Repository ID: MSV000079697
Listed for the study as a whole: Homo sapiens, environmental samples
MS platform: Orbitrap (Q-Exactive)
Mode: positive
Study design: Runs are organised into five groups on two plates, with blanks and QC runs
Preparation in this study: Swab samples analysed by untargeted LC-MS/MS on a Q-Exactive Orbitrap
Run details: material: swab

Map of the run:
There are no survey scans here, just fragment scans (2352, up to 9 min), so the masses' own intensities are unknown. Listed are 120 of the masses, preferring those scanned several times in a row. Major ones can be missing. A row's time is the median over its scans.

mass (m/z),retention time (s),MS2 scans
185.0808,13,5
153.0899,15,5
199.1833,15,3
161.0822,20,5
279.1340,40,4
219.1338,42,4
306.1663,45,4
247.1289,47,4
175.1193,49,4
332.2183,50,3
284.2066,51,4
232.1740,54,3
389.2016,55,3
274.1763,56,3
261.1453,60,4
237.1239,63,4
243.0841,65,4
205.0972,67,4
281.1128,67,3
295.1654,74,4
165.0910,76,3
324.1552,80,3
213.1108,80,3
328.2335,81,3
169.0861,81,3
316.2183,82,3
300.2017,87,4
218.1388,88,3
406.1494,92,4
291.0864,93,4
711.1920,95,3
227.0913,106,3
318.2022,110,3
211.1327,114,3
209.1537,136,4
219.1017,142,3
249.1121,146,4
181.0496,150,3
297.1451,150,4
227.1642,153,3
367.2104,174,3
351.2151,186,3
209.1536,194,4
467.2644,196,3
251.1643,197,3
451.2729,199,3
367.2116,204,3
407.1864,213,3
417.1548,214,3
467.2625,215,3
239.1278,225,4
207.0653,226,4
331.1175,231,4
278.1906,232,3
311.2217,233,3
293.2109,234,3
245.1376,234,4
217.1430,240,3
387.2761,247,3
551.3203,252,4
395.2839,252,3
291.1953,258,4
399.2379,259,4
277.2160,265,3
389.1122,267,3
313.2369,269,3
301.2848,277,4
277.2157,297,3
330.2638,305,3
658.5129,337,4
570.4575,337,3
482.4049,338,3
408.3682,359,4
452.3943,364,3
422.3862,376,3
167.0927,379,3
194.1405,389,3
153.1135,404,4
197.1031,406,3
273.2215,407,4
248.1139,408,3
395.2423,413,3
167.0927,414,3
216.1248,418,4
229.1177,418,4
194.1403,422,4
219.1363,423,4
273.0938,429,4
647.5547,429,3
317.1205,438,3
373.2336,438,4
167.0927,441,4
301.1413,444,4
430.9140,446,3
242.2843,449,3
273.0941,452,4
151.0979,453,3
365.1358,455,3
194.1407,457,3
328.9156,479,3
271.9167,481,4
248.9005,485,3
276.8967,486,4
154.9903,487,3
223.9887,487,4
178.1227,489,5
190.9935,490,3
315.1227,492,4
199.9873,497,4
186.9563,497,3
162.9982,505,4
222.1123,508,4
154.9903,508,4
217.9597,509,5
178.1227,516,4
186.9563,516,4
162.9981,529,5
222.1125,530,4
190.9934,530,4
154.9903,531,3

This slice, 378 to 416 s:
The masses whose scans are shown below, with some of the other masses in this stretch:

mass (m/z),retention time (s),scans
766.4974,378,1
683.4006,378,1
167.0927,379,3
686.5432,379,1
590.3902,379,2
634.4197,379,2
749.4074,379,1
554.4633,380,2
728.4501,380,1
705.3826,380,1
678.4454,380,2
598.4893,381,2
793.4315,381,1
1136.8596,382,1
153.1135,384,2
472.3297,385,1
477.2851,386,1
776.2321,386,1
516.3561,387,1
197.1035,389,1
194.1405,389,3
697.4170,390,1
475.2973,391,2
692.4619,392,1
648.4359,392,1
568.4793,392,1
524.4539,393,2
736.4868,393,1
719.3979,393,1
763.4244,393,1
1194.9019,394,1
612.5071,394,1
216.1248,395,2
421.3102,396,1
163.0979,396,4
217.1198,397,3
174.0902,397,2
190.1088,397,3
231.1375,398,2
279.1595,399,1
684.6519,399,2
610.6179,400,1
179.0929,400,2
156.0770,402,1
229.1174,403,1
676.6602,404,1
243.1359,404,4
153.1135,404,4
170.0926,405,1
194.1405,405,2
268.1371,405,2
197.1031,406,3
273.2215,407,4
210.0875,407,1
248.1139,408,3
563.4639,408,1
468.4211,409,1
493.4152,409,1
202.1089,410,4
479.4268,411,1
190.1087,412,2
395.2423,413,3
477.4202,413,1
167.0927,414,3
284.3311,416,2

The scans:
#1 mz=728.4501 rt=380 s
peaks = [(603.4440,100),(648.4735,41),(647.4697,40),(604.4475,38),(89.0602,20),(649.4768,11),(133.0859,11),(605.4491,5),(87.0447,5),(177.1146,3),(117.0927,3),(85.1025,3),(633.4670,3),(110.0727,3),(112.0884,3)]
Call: Low-mass fragments fit 89.0602 C4H9O2+. Candidate ion formulas, none certain: C38H67NO10P+, score 0.57. The first would be C38H66NO10P as [M+H]+.

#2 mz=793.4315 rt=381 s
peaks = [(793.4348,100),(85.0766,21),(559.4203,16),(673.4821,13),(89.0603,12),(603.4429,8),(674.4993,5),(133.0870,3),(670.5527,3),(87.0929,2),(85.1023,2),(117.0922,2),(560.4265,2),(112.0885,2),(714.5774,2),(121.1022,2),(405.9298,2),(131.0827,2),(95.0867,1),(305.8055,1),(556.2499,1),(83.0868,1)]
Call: Low-mass fragments fit 89.0603 C4H9O2+, 85.0766 C4H9N2+.

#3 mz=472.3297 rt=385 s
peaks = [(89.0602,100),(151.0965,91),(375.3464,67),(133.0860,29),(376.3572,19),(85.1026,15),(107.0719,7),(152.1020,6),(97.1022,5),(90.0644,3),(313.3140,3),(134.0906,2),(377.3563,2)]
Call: Fragments: 151.0965 C6H15O4+, 89.0602 C4H9O2+. [M+NH4]+ of C22H46O7S; a weak lead is 2-[2-(2-hexadecoxyethoxy)ethoxy]ethyl hydrogen sulfate, CCCCCCCCCCCCCCCCOCCOCCOCCOS(=O)(=O)O or something close to it.

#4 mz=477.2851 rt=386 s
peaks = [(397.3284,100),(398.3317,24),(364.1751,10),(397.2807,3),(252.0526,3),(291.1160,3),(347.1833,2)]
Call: Elutes with scan 3, and the two masses fit one molecule, C22H46O7S, as [M+NH4]+ there and [M+Na]+ here. The ion is then C22H46NaO7S+.
Ranked candidates for C22H46O7S [M+Na]+: 44% 2-[2-(2-hexadecoxyethoxy)ethoxy]ethyl hydrogen sulfate, CCCCCCCCCCCCCCCCOCCOCCOCCOS(=O)(=O)O; 56% not listed

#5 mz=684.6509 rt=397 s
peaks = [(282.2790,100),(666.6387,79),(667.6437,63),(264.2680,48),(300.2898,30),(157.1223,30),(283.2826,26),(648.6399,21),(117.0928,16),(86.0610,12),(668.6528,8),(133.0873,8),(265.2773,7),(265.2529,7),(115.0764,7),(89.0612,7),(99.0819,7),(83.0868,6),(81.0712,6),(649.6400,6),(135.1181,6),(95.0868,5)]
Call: Mass differences fit H2O to 666.6387. Fragments: 666.6387 C42H84NO4+, 282.2790 C18H36NO+. C42H86NO5+; most likely C42H85NO5 as [M+H]+. No structure assigned.

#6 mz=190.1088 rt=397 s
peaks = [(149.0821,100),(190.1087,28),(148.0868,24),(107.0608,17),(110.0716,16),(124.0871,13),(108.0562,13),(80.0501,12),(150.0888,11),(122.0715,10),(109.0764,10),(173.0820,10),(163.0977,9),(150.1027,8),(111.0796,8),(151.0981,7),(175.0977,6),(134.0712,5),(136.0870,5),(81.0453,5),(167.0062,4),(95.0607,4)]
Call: Assigned product ions: 149.0821 C7H9N4+, 148.0868 C8H10N3+. The ion is C9H12N5+.

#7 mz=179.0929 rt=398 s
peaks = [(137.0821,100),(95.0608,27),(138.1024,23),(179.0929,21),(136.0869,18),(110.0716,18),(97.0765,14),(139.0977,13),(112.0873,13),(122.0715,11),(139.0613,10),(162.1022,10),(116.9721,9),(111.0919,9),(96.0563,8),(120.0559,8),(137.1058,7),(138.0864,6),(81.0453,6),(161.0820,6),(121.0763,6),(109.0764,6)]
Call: Assigned ions: 137.0821 C6H9N4+, 136.0869 C7H10N3+, 112.0873 C5H10N3+, 110.0716 C5H8N3+, 97.0765 C5H9N2+, 95.0608 C5H7N2+. The ion is C8H11N4O+.

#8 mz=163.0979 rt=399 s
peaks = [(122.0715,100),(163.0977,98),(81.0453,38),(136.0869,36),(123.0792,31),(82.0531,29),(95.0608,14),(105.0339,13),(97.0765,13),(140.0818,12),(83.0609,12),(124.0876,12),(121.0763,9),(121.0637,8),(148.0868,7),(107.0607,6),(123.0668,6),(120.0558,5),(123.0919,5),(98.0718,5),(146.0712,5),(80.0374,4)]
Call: Fragments: 136.0869 C7H10N3+, 122.0715 C6H8N3+, 95.0608 C5H7N2+, 81.0453 C4H5N2+. The ion is C8H11N4+.

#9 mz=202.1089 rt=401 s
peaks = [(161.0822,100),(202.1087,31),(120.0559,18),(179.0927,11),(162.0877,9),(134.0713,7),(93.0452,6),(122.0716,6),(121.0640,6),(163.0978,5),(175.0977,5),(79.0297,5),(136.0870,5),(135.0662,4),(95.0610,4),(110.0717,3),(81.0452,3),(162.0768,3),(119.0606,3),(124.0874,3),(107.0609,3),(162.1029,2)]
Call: Fragments: 161.0822 C8H9N4+, 120.0559 C6H6N3+. The ion is C10H12N5+.

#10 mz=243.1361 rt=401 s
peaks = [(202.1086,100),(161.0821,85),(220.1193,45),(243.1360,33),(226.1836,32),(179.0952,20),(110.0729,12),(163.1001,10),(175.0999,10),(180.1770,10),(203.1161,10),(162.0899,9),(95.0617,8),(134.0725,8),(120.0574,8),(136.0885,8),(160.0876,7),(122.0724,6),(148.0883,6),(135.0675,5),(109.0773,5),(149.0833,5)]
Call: The ion is C12H15N6+. This ion alone may not settle the call.

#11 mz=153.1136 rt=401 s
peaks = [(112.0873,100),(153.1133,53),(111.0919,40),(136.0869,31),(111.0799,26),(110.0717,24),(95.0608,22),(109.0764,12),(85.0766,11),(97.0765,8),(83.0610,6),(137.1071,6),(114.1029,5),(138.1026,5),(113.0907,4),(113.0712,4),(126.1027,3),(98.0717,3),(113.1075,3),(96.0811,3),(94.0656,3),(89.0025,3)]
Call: Fragments: 136.0869 C7H10N3+, 112.0873 C5H10N3+, 111.0919 C6H11N2+. The ion is C7H13N4+.

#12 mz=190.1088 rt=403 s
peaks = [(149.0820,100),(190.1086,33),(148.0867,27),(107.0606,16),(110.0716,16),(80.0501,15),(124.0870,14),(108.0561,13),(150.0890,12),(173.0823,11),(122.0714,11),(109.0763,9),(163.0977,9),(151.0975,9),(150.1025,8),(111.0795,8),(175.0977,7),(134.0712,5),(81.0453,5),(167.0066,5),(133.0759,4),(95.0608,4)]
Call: Fragment formulas: 149.0820 C7H9N4+, 148.0867 C8H10N3+, 110.0716 C5H8N3+, 107.0606 C6H7N2+. The ion is C9H12N5+.

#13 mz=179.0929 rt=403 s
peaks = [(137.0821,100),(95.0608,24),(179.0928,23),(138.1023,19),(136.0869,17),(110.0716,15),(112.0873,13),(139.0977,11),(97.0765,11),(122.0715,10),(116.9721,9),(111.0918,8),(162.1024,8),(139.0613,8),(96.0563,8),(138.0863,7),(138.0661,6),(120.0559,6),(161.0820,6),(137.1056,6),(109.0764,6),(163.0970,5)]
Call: Assigned product ions: 137.0821 C6H9N4+, 136.0869 C7H10N3+, 112.0873 C5H10N3+, 110.0716 C5H8N3+, 97.0765 C5H9N2+, 95.0608 C5H7N2+. The ion is C8H11N4O+.

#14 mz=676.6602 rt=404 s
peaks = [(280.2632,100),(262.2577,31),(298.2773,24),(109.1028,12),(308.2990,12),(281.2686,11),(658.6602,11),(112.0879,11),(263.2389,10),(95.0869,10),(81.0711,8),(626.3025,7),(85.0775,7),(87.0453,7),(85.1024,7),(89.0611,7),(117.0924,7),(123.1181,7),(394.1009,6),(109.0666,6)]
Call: A weak lead: Cer 44:2;O2, C44H85NO3, [M+H]+.

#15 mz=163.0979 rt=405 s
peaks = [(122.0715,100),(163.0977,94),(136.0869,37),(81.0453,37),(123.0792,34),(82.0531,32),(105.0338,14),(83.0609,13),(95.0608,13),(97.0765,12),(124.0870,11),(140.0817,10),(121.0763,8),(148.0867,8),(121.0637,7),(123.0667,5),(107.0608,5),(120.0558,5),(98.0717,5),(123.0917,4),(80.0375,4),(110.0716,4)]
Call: Assigned ions: 136.0869 C7H10N3+, 122.0715 C6H8N3+. The ion is C8H11N4+.

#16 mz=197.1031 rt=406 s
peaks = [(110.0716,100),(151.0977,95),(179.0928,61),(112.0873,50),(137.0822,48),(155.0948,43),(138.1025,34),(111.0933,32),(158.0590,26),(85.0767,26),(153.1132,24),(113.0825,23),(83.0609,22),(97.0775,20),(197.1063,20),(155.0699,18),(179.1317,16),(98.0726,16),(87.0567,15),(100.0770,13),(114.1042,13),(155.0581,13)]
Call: Fragments: 179.0928 C8H11N4O+, 151.0977 C7H11N4+, 110.0716 C5H8N3+. C8H13N4O2+; most likely C8H12N4O2 as [M+H]+. No structure assigned.
Ranked candidates for C8H12N4O2 [M+H]+: 9% 2-acetamido-3-(1H-imidazol-5-yl)propanamide, CC(=O)NC(Cc1cnc[nH]1)C(N)=O; 6% N-acetyl-2-amino-3-(1H-imidazol-5-yl)propanamide, CC(=O)NC(=O)C(N)Cc1cnc[nH]1; 3% CC(=N)NC(Cc1cnc[nH]1)C(=O)O (in silico); 82% not listed

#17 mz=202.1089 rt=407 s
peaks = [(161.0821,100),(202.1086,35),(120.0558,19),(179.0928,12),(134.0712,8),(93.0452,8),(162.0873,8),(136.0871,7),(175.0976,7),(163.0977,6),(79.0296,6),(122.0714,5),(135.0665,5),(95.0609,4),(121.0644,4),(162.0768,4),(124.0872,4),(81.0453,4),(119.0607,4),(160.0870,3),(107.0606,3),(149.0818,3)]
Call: Fragments: 175.0976 C9H11N4+, 161.0821 C8H9N4+, 136.0871 C7H10N3+, 134.0712 C7H8N3+, 120.0558 C6H6N3+, 93.0452 C5H5N2+. The ion is C10H12N5+.

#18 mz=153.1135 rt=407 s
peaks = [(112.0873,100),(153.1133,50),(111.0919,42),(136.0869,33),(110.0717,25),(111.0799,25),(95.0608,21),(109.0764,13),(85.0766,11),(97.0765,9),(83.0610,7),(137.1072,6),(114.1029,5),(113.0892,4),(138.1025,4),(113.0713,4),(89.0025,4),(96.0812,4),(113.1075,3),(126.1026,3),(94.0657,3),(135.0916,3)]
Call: Assigned product ions: 136.0869 C7H10N3+, 112.0873 C5H10N3+, 111.0919 C6H11N2+. The ion is C7H13N4+.

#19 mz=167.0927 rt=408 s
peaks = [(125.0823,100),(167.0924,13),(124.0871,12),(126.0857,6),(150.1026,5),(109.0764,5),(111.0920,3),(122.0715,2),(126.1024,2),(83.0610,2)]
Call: Assigned ions: 125.0823 C5H9N4+, 124.0871 C6H10N3+. C7H11N4O+; most likely C7H10N4O as [M+H]+. No structure assigned. Likely class: Organonitrogen compounds.
Ranked candidates for C7H10N4O [M+H]+: 6% CC(=O)Nc1nc(C)nc(C)n1 (in silico); 5% CC(=O)Nc1nnc(C)c(C)n1 (in silico); 4% N-[6-(methylamino)pyrimidin-4-yl]acetamide, CNc1cc(NC(C)=O)ncn1; 85% not listed

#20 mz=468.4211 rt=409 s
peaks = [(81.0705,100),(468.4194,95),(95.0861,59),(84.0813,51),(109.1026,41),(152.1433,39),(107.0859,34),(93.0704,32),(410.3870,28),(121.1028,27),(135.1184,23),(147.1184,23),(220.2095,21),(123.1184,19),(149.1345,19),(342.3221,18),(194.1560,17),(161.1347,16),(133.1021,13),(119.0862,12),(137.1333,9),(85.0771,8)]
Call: Peaks explained: 152.1433 C10H18N+, 107.0859 C8H11+, 95.0861 C7H11+, 93.0704 C7H9+, 84.0813 C5H10N+, 81.0705 C6H9+. C32H54NO+; most likely C32H53NO as [M+H]+. No structure assigned.

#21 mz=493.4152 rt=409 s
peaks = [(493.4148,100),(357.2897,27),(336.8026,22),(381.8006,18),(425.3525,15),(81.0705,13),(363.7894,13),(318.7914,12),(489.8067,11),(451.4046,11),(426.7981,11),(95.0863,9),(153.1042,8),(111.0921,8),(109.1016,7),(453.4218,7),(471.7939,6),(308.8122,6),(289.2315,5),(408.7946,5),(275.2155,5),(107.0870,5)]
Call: Mass differences fit C2H2O to 451.4046, C5H8 to 425.3525. Low-mass fragments fit 111.0921 C6H11N2+, 109.1016 C8H13+, 95.0863 C7H11+, 81.0705 C6H9+.

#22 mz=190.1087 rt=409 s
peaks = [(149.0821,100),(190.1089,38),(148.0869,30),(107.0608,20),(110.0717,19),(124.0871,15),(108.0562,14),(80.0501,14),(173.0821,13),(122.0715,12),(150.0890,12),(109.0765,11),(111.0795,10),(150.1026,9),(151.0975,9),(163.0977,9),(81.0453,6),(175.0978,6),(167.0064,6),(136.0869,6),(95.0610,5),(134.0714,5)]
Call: Assigned product ions: 149.0821 C7H9N4+, 148.0869 C8H10N3+, 110.0717 C5H8N3+, 107.0608 C6H7N2+. The ion is C9H12N5+.

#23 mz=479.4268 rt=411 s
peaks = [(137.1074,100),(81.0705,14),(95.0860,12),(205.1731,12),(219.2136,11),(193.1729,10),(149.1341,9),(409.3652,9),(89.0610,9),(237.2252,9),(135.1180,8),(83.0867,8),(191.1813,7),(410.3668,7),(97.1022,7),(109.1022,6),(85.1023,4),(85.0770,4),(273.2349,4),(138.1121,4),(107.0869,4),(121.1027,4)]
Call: Low-mass fragments fit 137.1074 C8H13N2+, 95.0860 C7H11+, 81.0705 C6H9+.

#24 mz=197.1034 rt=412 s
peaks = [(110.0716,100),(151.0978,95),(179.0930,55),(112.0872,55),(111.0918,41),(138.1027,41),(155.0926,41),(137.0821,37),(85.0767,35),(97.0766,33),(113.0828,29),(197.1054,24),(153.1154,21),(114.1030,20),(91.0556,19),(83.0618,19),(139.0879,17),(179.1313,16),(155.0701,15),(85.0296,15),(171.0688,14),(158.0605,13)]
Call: Fragment formulas: 179.0930 C8H11N4O+, 151.0978 C7H11N4+, 110.0716 C5H8N3+. C8H13N4O2+; most likely C8H12N4O2 as [M+H]+. No structure assigned.
Ranked candidates for C8H12N4O2 [M+H]+: 9% 2-acetamido-3-(1H-imidazol-5-yl)propanamide, CC(=O)NC(Cc1cnc[nH]1)C(N)=O; 6% N-acetyl-2-amino-3-(1H-imidazol-5-yl)propanamide, CC(=O)NC(=O)C(N)Cc1cnc[nH]1; 3% CC(=N)NC(Cc1cnc[nH]1)C(=O)O (in silico); 82% not listed

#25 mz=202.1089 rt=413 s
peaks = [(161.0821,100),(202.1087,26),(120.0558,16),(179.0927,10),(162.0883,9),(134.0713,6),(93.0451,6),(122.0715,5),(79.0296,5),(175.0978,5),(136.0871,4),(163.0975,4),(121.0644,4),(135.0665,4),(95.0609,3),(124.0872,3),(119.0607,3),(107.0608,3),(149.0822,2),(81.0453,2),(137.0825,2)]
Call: Fragment formulas: 161.0821 C8H9N4+, 134.0713 C7H8N3+, 120.0558 C6H6N3+, 93.0451 C5H5N2+. The ion is C10H12N5+.

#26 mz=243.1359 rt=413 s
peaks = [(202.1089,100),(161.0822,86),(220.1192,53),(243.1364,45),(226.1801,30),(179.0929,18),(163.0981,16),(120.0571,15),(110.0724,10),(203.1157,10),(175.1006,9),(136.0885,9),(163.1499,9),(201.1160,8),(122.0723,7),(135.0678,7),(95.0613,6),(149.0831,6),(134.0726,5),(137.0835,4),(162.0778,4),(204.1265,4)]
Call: The ion is C12H15N6+. This ion alone may not settle the call.

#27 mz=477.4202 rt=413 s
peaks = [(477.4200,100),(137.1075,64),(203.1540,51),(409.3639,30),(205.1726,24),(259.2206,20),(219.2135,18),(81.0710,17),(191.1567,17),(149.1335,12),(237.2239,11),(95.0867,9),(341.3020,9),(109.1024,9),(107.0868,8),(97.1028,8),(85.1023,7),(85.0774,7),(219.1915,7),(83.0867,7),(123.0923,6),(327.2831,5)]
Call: Low-mass fragments fit 137.1075 C8H13N2+, 123.0923 C7H11N2+.

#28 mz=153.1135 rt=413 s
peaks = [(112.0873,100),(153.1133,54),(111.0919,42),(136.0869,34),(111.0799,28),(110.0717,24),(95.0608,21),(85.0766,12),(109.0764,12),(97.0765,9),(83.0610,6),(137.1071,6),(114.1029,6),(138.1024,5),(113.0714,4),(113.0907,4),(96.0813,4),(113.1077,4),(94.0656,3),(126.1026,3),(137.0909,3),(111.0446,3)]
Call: Fragment formulas: 112.0873 C5H10N3+, 111.0919 C6H11N2+. The ion is C7H13N4+.

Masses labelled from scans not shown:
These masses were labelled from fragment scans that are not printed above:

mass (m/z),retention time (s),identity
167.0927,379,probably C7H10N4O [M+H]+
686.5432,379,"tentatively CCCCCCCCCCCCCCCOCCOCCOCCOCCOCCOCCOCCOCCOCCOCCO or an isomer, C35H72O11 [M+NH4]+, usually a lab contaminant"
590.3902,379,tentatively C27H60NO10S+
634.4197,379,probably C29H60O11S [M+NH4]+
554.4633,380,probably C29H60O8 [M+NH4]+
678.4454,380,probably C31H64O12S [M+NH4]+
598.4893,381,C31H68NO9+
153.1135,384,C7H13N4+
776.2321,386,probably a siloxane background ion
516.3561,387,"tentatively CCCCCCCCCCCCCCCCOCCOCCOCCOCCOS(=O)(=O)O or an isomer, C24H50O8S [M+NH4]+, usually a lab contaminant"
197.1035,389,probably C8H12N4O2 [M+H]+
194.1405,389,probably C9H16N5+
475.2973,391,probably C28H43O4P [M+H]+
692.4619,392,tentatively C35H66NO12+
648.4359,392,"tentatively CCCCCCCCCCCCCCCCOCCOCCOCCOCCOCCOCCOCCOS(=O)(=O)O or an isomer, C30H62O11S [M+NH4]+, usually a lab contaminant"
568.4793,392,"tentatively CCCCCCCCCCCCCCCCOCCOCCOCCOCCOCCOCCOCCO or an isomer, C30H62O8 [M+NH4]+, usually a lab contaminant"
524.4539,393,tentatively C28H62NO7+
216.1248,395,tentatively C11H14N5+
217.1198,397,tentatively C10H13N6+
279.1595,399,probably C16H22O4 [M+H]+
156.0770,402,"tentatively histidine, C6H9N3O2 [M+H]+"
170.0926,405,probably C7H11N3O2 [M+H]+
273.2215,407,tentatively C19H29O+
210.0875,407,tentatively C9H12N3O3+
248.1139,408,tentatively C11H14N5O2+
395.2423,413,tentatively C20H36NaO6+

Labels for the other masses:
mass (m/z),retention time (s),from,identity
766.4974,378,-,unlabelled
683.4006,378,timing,probably [M+Na]+ of the molecule that gives 678.4454 (C31H64O12S)
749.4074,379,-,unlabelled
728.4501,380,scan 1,unlabelled
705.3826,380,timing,probably [M+2Na-H]+ of the molecule that gives 678.4454 (C31H64O12S)
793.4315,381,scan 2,unlabelled
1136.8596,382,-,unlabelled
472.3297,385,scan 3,"tentatively 2-[2-(2-hexadecoxyethoxy)ethoxy]ethyl hydrogen sulfate or an isomer, C22H46O7S [M+NH4]+, usually a lab contaminant"
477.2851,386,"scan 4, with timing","probably [M+Na]+ of the molecule that gives 472.3297 (C22H46O7S), usually a lab contaminant"
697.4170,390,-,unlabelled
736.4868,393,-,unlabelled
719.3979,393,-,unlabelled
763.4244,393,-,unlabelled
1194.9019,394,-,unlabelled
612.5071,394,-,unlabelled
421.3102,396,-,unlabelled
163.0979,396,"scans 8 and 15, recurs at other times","C8H11N4+ (perhaps background, or a peak's tail)"
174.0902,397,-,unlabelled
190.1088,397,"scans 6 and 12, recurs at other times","C9H12N5+ (perhaps background, or a peak's tail)"
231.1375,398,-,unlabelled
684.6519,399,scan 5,probably C42H85NO5 [M+H]+
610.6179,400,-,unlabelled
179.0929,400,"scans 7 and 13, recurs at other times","C8H11N4O+ (perhaps background, or a peak's tail)"
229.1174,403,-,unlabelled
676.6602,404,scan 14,"tentatively Cer 44:2;O2, C44H85NO3 [M+H]+"
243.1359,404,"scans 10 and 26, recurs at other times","probably C12H15N6+ (perhaps background, or a peak's tail)"
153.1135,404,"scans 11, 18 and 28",C7H13N4+
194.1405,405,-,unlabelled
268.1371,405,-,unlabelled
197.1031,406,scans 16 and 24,probably C8H12N4O2 [M+H]+
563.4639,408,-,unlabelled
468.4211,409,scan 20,probably C32H53NO [M+H]+
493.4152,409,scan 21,unlabelled
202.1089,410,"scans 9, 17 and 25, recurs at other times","C10H12N5+ (perhaps background, or a peak's tail)"
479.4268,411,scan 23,unlabelled
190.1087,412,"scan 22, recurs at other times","C9H12N5+ (perhaps background, or a peak's tail)"
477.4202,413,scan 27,unlabelled
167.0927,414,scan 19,probably C7H10N4O [M+H]+
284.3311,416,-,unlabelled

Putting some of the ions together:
- At 380 s, 3 masses probably come from one molecule, C31H64O12S: 678.4454 [M+NH4]+, 683.4006 [M+Na]+ and 705.3826 [M+2Na-H]+.
- At 385 s, 2 masses probably come from one molecule, tentatively 2-[2-(2-hexadecoxyethoxy)ethoxy]ethyl hydrogen sulfate or an isomer (C22H46O7S), usually a lab contaminant: 472.3297 [M+NH4]+ and 477.2851 [M+Na]+.